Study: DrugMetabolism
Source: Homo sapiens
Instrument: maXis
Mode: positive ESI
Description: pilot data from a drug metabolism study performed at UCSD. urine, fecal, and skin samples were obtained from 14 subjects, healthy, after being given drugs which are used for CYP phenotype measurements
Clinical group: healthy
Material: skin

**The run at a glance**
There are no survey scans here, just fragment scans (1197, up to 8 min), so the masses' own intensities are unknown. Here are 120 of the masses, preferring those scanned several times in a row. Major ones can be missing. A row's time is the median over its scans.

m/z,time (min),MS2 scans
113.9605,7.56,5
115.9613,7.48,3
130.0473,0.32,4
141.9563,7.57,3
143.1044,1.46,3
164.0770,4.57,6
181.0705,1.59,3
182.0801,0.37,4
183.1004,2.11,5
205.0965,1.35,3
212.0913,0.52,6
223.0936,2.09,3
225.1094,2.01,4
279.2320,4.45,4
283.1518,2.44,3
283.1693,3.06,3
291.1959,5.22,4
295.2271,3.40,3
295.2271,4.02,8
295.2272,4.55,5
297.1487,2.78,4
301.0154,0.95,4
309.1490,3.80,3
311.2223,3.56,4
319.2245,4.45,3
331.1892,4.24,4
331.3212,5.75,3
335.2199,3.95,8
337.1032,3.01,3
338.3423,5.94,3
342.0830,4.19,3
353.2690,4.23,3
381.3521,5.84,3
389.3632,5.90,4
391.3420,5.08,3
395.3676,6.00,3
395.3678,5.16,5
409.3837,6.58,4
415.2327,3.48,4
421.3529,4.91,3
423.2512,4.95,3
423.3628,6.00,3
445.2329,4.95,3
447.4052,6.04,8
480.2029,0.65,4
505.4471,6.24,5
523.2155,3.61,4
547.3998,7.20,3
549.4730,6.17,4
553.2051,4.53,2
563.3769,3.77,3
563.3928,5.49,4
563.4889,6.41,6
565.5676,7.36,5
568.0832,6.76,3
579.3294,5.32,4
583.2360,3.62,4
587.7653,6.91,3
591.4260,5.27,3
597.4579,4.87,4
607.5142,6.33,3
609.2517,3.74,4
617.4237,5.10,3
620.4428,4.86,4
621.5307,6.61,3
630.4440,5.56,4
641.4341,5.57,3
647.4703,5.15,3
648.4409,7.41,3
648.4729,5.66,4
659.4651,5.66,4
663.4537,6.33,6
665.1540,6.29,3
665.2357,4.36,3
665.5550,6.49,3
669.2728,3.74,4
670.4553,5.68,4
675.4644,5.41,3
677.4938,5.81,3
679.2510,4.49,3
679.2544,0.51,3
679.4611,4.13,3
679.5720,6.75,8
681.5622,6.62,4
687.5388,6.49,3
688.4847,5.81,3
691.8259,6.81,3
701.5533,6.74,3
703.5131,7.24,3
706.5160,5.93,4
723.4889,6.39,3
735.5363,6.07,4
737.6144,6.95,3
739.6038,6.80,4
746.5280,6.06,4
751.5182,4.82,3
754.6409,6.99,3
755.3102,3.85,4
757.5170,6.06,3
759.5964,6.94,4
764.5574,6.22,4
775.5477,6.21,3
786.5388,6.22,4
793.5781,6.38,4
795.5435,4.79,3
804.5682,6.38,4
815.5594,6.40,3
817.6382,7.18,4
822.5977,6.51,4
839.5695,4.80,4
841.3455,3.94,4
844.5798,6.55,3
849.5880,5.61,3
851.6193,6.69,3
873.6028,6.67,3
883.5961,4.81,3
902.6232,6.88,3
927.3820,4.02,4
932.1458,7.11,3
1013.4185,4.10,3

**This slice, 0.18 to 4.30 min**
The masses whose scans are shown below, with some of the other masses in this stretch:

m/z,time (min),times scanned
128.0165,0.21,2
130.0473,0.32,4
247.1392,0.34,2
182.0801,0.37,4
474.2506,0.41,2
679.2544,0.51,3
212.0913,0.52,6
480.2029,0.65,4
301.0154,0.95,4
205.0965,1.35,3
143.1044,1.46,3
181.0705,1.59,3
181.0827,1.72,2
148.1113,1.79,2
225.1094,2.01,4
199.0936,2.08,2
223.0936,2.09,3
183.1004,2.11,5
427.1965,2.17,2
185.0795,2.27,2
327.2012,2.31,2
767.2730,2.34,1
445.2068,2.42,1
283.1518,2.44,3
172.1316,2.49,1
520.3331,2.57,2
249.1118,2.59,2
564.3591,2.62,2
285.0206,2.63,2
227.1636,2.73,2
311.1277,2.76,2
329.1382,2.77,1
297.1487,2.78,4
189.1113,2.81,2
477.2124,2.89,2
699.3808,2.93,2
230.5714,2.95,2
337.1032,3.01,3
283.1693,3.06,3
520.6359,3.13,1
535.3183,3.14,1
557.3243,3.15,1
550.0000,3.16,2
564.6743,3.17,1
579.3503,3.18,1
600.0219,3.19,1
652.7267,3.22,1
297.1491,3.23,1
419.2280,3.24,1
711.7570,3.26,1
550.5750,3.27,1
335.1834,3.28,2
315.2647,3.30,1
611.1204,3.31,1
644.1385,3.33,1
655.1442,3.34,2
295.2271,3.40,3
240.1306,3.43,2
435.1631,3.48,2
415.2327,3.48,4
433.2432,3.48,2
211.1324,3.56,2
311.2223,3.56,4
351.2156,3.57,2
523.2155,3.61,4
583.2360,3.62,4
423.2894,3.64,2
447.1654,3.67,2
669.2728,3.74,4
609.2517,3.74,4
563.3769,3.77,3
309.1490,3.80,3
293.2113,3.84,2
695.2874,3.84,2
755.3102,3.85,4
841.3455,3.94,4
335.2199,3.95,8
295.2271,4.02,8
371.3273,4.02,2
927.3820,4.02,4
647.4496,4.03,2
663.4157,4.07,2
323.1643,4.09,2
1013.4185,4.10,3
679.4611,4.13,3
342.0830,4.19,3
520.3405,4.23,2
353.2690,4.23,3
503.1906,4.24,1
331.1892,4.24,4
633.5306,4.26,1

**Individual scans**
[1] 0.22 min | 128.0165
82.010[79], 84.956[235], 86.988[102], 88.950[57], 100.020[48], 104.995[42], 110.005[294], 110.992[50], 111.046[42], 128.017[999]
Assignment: Composition C5H6NOS+; not identified further. A better scan would help confirm this.

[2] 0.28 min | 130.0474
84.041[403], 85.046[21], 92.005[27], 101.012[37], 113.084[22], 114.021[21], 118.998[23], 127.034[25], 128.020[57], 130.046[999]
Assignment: Composition C3H9NNaO3+; not identified further. A better scan would help confirm this.
Peaks: m/z 84.041 C2H7NNaO+ (loss of CH2O2); m/z 130.046 C3H9NNaO3+ precursor

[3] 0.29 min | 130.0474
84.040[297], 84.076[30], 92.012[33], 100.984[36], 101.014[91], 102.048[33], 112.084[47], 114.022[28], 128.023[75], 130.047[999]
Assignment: Composition C3H9NNaO3+; not identified further. A better scan would help confirm this.

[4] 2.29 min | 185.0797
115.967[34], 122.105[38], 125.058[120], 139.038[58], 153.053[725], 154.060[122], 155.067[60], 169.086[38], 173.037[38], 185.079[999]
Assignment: Composition C9H13O4+; not identified further. May be an in-source fragment.
Peaks: m/z 125.058 C7H9O2+ (loss of C2H4O2); m/z 139.038 C7H7O3+ (loss of C2H6O); m/z 153.053 C8H9O3+ (loss of CH4O); m/z 185.079 C9H13O4+ precursor

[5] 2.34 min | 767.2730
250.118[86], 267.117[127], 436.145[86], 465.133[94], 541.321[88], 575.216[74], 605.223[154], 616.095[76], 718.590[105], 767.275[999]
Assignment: Ion formula probably C34H48NaO18+.

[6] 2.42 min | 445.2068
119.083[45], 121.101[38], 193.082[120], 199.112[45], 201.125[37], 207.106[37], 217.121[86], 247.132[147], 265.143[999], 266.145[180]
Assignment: Level 3: C21H32O10 | [M+H]+ | CC(C=CC1(O)C2(C)COC1(C)CC(OC1OC(CO)C(O)C(O)C1O)C2)=CC(=O)O or isomer.
Peaks: m/z 199.112 C14H15O+; m/z 217.121 C14H17O2+; m/z 247.132 C15H19O3+ (loss of C6H14O7); m/z 265.143 C15H21O4+ (loss of C6H12O6)

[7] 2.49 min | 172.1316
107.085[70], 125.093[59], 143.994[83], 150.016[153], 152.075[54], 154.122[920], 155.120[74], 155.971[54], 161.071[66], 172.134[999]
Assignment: Composition C9H18NO2+; not identified further. May be an in-source fragment.
Peaks: m/z 107.085 C8H11+; m/z 154.122 C9H16NO+ (loss of H2O); m/z 172.134 C9H18NO2+ precursor

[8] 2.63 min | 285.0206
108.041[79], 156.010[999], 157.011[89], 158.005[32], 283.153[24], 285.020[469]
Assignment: Best structure, with high confidence: Sulfachloropyridazine, Nc1ccc(S(=O)(=O)Nc2ccc(Cl)nn2)cc1 (C10H9ClN4O2S, [M+H]+).
Ranked candidates for C10H9ClN4O2S [M+H]+: Sulfachloropyridazine, Nc1ccc(S(=O)(=O)Nc2ccc(Cl)nn2)cc1 (0.90); Sulfaclozine, Nc1ccc(S(=O)(=O)Nc2cncc(Cl)n2)cc1 (0.04); not listed (0.06)

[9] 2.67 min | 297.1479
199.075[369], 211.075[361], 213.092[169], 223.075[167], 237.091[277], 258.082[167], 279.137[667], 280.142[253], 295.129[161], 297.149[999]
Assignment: Ion formula probably C19H21O3+.
Peaks: m/z 199.075 C13H11O2+ (loss of C6H10O); m/z 211.075 C14H11O2+ (loss of C5H10O); m/z 213.092 C14H13O2+ (loss of C5H8O); m/z 223.075 C15H11O2+ (loss of C4H10O); m/z 237.091 C16H13O2+ (loss of C3H8O); m/z 279.137 C19H19O2+ (loss of H2O); m/z 297.149 C19H21O3+ precursor

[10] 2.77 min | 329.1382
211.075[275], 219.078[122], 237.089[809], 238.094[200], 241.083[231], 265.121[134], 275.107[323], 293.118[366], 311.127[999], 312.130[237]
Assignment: Likely formula C19H20O5 ([M+H]+, ion C19H21O5+).
Peaks: m/z 211.075 C14H11O2+ (loss of C5H10O3); m/z 219.078 C16H11O+; m/z 237.089 C16H13O2+ (loss of C3H8O3); m/z 241.083 C15H13O3+ (loss of C4H8O2); m/z 265.121 C18H17O2+ (loss of CH2O2 + H2O); m/z 275.107 C19H15O2+ (loss of 3 H2O); m/z 293.118 C19H17O3+ (loss of 2 H2O); m/z 311.127 C19H19O4+ (loss of H2O)

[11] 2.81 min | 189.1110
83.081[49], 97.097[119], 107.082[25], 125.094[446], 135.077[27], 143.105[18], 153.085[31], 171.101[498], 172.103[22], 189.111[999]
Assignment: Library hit: Azelaic acid; C9H16O4; [M+H]+; O=C(O)CCCCCCCC(=O)O. Lipid shorthand: FA 9:1;O2.
Peaks: m/z 143.105 C8H15O2+ (loss of CH2O2); m/z 171.101 C9H15O3+ (loss of H2O); m/z 189.111 C9H17O4+ precursor

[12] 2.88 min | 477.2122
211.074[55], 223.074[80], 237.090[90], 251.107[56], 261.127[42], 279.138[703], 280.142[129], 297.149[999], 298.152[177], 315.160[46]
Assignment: Likely formula C25H32O9 ([M+H]+, ion C25H33O9+).
Peaks: m/z 211.074 C14H11O2+; m/z 223.074 C15H11O2+; m/z 237.090 C16H13O2+; m/z 251.107 C17H15O2+; m/z 261.127 C19H17O+; m/z 279.138 C19H19O2+ (loss of C6H14O7); m/z 297.149 C19H21O3+ (loss of C6H12O6); m/z 315.160 C19H23O4+ (loss of C6H10O5)

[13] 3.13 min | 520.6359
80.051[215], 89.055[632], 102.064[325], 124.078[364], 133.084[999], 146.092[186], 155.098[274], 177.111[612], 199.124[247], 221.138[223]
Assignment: By mass alone: 102.064 C3H8N3O+, 80.051 C5H6N+. No confident formula. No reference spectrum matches.

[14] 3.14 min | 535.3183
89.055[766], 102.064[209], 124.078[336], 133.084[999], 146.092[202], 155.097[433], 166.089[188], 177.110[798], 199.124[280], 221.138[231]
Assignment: Ion formula probably C29H47N2O5S+. Another ion of the same compound would help confirm this.
Peaks: m/z 166.089 C6H16NO2S+

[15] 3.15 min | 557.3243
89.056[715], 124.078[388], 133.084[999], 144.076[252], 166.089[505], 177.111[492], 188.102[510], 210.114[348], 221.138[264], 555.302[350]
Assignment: Composition C28H49N2O7S+; not identified further. Another ion of the same compound would help confirm this.
Peaks: m/z 166.089 C6H16NO2S+; m/z 210.114 C8H20NO3S+

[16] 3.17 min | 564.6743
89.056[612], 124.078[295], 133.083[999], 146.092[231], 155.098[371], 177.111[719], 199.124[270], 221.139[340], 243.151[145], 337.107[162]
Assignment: No confident formula. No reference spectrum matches.

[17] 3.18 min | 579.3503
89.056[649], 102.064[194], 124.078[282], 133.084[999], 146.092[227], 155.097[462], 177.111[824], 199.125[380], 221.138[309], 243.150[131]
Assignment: Ion formula probably C32H51O9+. Another ion of the same compound would help confirm this.

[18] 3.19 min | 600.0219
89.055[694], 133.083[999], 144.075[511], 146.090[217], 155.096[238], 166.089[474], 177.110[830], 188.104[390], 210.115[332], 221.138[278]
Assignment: By mass alone: 146.090 C5H12N3O2+. No confident formula. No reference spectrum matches.

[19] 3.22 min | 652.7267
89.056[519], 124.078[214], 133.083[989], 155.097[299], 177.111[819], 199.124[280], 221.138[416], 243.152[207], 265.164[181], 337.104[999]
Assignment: No confident formula. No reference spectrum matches.

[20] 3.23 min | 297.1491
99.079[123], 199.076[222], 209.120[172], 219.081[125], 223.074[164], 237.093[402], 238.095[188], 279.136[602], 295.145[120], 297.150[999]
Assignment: Ion formula probably C19H21O3+.

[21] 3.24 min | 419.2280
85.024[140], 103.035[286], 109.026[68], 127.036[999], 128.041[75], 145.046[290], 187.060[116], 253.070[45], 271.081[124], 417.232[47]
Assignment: Ion formula probably C20H35O9+. A better scan would help confirm this. Some main peaks are unassigned, so the spectrum may be mixed.

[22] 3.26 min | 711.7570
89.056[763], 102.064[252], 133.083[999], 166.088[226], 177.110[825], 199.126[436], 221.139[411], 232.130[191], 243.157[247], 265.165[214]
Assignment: By mass alone: 102.064 C3H8N3O+. No confident formula. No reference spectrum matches.

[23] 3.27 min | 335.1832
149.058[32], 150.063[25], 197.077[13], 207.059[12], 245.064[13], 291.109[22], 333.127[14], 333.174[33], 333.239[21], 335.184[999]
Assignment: Ion formula probably C17H28NaO5+. Another ion of the same compound would help confirm this.

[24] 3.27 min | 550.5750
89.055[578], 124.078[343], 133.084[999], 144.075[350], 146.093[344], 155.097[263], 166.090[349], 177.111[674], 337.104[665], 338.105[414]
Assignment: By mass alone: 144.075 C5H10N3O2+. No confident formula. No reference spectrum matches.

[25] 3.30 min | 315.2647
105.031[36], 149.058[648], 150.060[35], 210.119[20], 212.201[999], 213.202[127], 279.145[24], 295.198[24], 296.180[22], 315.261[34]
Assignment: [M+H]+ of C17H34N2O3; best candidate, uncertain: carboxymethyl-[3-(decanoylamino)propyl]-dimethylazanium, CCCCCCCCCC(=O)NCCC[N+](C)(C)CC(=O)O. A better scan would help confirm this.
Ranked candidates for C17H35N2O3 [M+H]+: carboxymethyl-[3-(decanoylamino)propyl]-dimethylazanium, CCCCCCCCCC(=O)NCCC[N+](C)(C)CC(=O)O (0.68); not listed (0.32)
Peaks: m/z 149.058 C9H9O2+; m/z 212.201 C13H26NO+ (loss of C4H9NO2); m/z 315.261 C17H35N2O3+ precursor

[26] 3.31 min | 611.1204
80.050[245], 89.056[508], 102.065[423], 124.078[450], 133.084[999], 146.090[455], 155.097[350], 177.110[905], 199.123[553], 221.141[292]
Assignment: By mass alone: 146.090 C5H12N3O2+, 80.050 C5H6N+. Tentative formulas, best first: C20H28N4O16P+ 0.08. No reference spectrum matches.

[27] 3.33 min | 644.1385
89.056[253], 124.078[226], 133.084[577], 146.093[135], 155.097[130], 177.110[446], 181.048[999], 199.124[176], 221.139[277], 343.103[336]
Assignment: No confident formula. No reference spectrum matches.

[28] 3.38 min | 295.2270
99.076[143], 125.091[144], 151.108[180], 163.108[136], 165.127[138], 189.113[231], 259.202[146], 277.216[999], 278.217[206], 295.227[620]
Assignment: Composition C18H31O3+; not identified further.
Peaks: m/z 165.127 C11H17O+ (loss of C7H14O2); m/z 259.202 C18H27O+ (loss of 2 H2O); m/z 277.216 C18H29O2+ (loss of H2O); m/z 295.227 C18H31O3+ precursor

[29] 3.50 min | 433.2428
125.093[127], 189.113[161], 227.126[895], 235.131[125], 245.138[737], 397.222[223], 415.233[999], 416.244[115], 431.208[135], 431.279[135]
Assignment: Ion formula probably C21H37O9+.
Peaks: m/z 189.113 C9H17O4+; m/z 227.126 C12H19O4+; m/z 235.131 C14H19O3+; m/z 245.138 C12H21O5+ (loss of C9H16O4); m/z 397.222 C21H33O7+ (loss of 2 H2O); m/z 415.233 C21H35O8+ (loss of H2O)

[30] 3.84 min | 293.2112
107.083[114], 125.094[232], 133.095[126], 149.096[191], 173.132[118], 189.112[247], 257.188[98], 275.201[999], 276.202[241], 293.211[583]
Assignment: Composition C18H29O3+; not identified further.
Peaks: m/z 125.094 C8H13O+ (loss of C10H16O2); m/z 149.096 C10H13O+ (loss of C8H16O2); m/z 173.132 C13H17+ (loss of C5H12O3); m/z 257.188 C18H25O+ (loss of 2 H2O); m/z 275.201 C18H27O2+ (loss of H2O); m/z 293.211 C18H29O3+ precursor

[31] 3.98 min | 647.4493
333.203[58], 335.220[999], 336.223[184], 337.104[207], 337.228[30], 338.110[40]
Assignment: Composition C36H64NaO8+; not identified further.

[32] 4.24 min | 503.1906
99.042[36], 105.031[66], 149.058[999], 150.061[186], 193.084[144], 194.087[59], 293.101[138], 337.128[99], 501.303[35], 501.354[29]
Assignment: Likely formula C26H30O10 ([M+H]+, ion C26H31O10+).
Ranked candidates for C26H30O10 [M+H]+: O=C(CCC(=O)OCCOCCOC(=O)c1ccccc1)OCCOCCOC(=O)c1ccccc1 (in silico) (0.22); not listed (0.78)
Peaks: m/z 149.058 C9H9O2+; m/z 193.084 C11H13O3+; m/z 293.101 C15H17O6+; m/z 337.128 C17H21O7+ (loss of C9H10O3)

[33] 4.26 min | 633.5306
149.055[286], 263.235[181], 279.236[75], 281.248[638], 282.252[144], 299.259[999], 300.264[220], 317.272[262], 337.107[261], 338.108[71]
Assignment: Composition C36H73O8+; not identified further.
Peaks: m/z 263.235 C18H31O+; m/z 281.248 C18H33O2+; m/z 299.259 C18H35O3+

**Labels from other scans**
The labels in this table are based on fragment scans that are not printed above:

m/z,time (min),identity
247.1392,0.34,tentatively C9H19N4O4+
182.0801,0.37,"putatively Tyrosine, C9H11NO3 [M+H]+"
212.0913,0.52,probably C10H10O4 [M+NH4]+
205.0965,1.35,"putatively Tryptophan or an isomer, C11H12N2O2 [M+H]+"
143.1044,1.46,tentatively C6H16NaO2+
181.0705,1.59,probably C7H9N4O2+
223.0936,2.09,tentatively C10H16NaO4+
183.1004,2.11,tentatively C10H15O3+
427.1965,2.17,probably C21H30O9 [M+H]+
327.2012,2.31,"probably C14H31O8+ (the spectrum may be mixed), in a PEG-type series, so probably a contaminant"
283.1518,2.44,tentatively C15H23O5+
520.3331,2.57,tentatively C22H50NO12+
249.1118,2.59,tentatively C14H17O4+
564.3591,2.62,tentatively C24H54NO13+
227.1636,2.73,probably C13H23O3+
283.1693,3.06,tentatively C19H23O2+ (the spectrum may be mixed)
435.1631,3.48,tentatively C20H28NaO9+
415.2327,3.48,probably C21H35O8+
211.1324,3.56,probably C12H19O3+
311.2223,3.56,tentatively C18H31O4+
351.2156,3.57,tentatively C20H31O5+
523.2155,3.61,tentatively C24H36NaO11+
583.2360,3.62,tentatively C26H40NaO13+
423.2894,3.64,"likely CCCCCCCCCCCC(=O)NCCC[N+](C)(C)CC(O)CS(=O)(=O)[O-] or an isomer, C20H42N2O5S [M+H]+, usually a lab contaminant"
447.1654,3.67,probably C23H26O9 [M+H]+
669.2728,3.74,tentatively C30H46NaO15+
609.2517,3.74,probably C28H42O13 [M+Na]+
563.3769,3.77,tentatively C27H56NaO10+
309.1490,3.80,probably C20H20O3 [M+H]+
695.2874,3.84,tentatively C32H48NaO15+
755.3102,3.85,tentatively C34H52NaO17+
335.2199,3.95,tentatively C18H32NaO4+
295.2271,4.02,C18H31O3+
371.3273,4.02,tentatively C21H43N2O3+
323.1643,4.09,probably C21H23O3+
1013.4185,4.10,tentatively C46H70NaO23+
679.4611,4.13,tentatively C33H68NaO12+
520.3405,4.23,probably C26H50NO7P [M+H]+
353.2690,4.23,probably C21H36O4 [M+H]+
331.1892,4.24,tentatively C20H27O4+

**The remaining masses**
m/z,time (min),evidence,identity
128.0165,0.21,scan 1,probably C5H6NOS+
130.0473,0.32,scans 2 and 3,probably C3H9NNaO3+
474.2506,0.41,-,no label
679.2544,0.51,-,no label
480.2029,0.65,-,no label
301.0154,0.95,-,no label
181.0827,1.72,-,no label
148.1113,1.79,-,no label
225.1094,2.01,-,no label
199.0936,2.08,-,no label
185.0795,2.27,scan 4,C9H13O4+
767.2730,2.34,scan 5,tentatively C34H48NaO18+
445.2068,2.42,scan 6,"tentatively CC(C=CC1(O)C2(C)COC1(C)CC(OC1OC(CO)C(O)C(O)C1O)C2)=CC(=O)O or an isomer, C21H32O10 [M+H]+"
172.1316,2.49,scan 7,C9H18NO2+
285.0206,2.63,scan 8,"Sulfachloropyridazine, C10H9ClN4O2S [M+H]+, often an added standard"
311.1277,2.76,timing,probably [M+H-H2O]+ of the molecule that gives 329.1382 (C19H20O5)
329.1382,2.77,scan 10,probably C19H20O5 [M+H]+
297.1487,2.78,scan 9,tentatively C19H21O3+
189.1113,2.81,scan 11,"putatively Azelaic acid, C9H16O4 [M+H]+"
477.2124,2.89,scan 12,probably C25H32O9 [M+H]+
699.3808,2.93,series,"probably an ethoxylated polymer, in a series 44.026 Da apart in neutral mass"
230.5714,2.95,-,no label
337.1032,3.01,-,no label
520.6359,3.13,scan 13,no label
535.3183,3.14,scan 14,tentatively C29H47N2O5S+
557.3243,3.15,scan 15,probably C28H49N2O7S+
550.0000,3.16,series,"probably an ethoxylated polymer, in a series 44.026 Da apart in neutral mass"
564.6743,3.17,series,"probably an ethoxylated polymer, in a series 44.026 Da apart in neutral mass"
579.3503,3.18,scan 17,"tentatively C32H51O9+, in a PEG-type series, so probably a contaminant"
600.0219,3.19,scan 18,no label
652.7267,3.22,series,"probably an ethoxylated polymer, in a series 44.026 Da apart in neutral mass"
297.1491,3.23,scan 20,tentatively C19H21O3+
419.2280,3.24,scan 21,tentatively C20H35O9+ (the spectrum may be mixed)
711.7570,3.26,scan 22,no label
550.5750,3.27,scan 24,no label
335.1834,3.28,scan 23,tentatively C17H28NaO5+
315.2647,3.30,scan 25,"tentatively carboxymethyl-[3-(decanoylamino)propyl]-dimethylazanium, C17H34N2O3 [M+H]+, usually a lab contaminant"
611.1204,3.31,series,"probably an ethoxylated polymer, in a series 44.026 Da apart in neutral mass"
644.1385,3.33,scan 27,no label
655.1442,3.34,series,"probably an ethoxylated polymer, in a series 44.026 Da apart in neutral mass"
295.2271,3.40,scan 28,C18H31O3+
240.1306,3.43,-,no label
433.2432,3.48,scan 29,tentatively C21H37O9+
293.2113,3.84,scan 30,C18H29O3+
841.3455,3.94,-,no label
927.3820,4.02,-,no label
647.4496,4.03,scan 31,C36H64NaO8+
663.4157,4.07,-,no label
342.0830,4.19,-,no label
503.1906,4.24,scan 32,probably C26H30O10 [M+H]+
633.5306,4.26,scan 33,C36H73O8+

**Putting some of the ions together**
- At 2.77 min, 2 masses probably come from one molecule, C19H20O5: 329.1382 [M+H]+ and 311.1277 [M+H-H2O]+.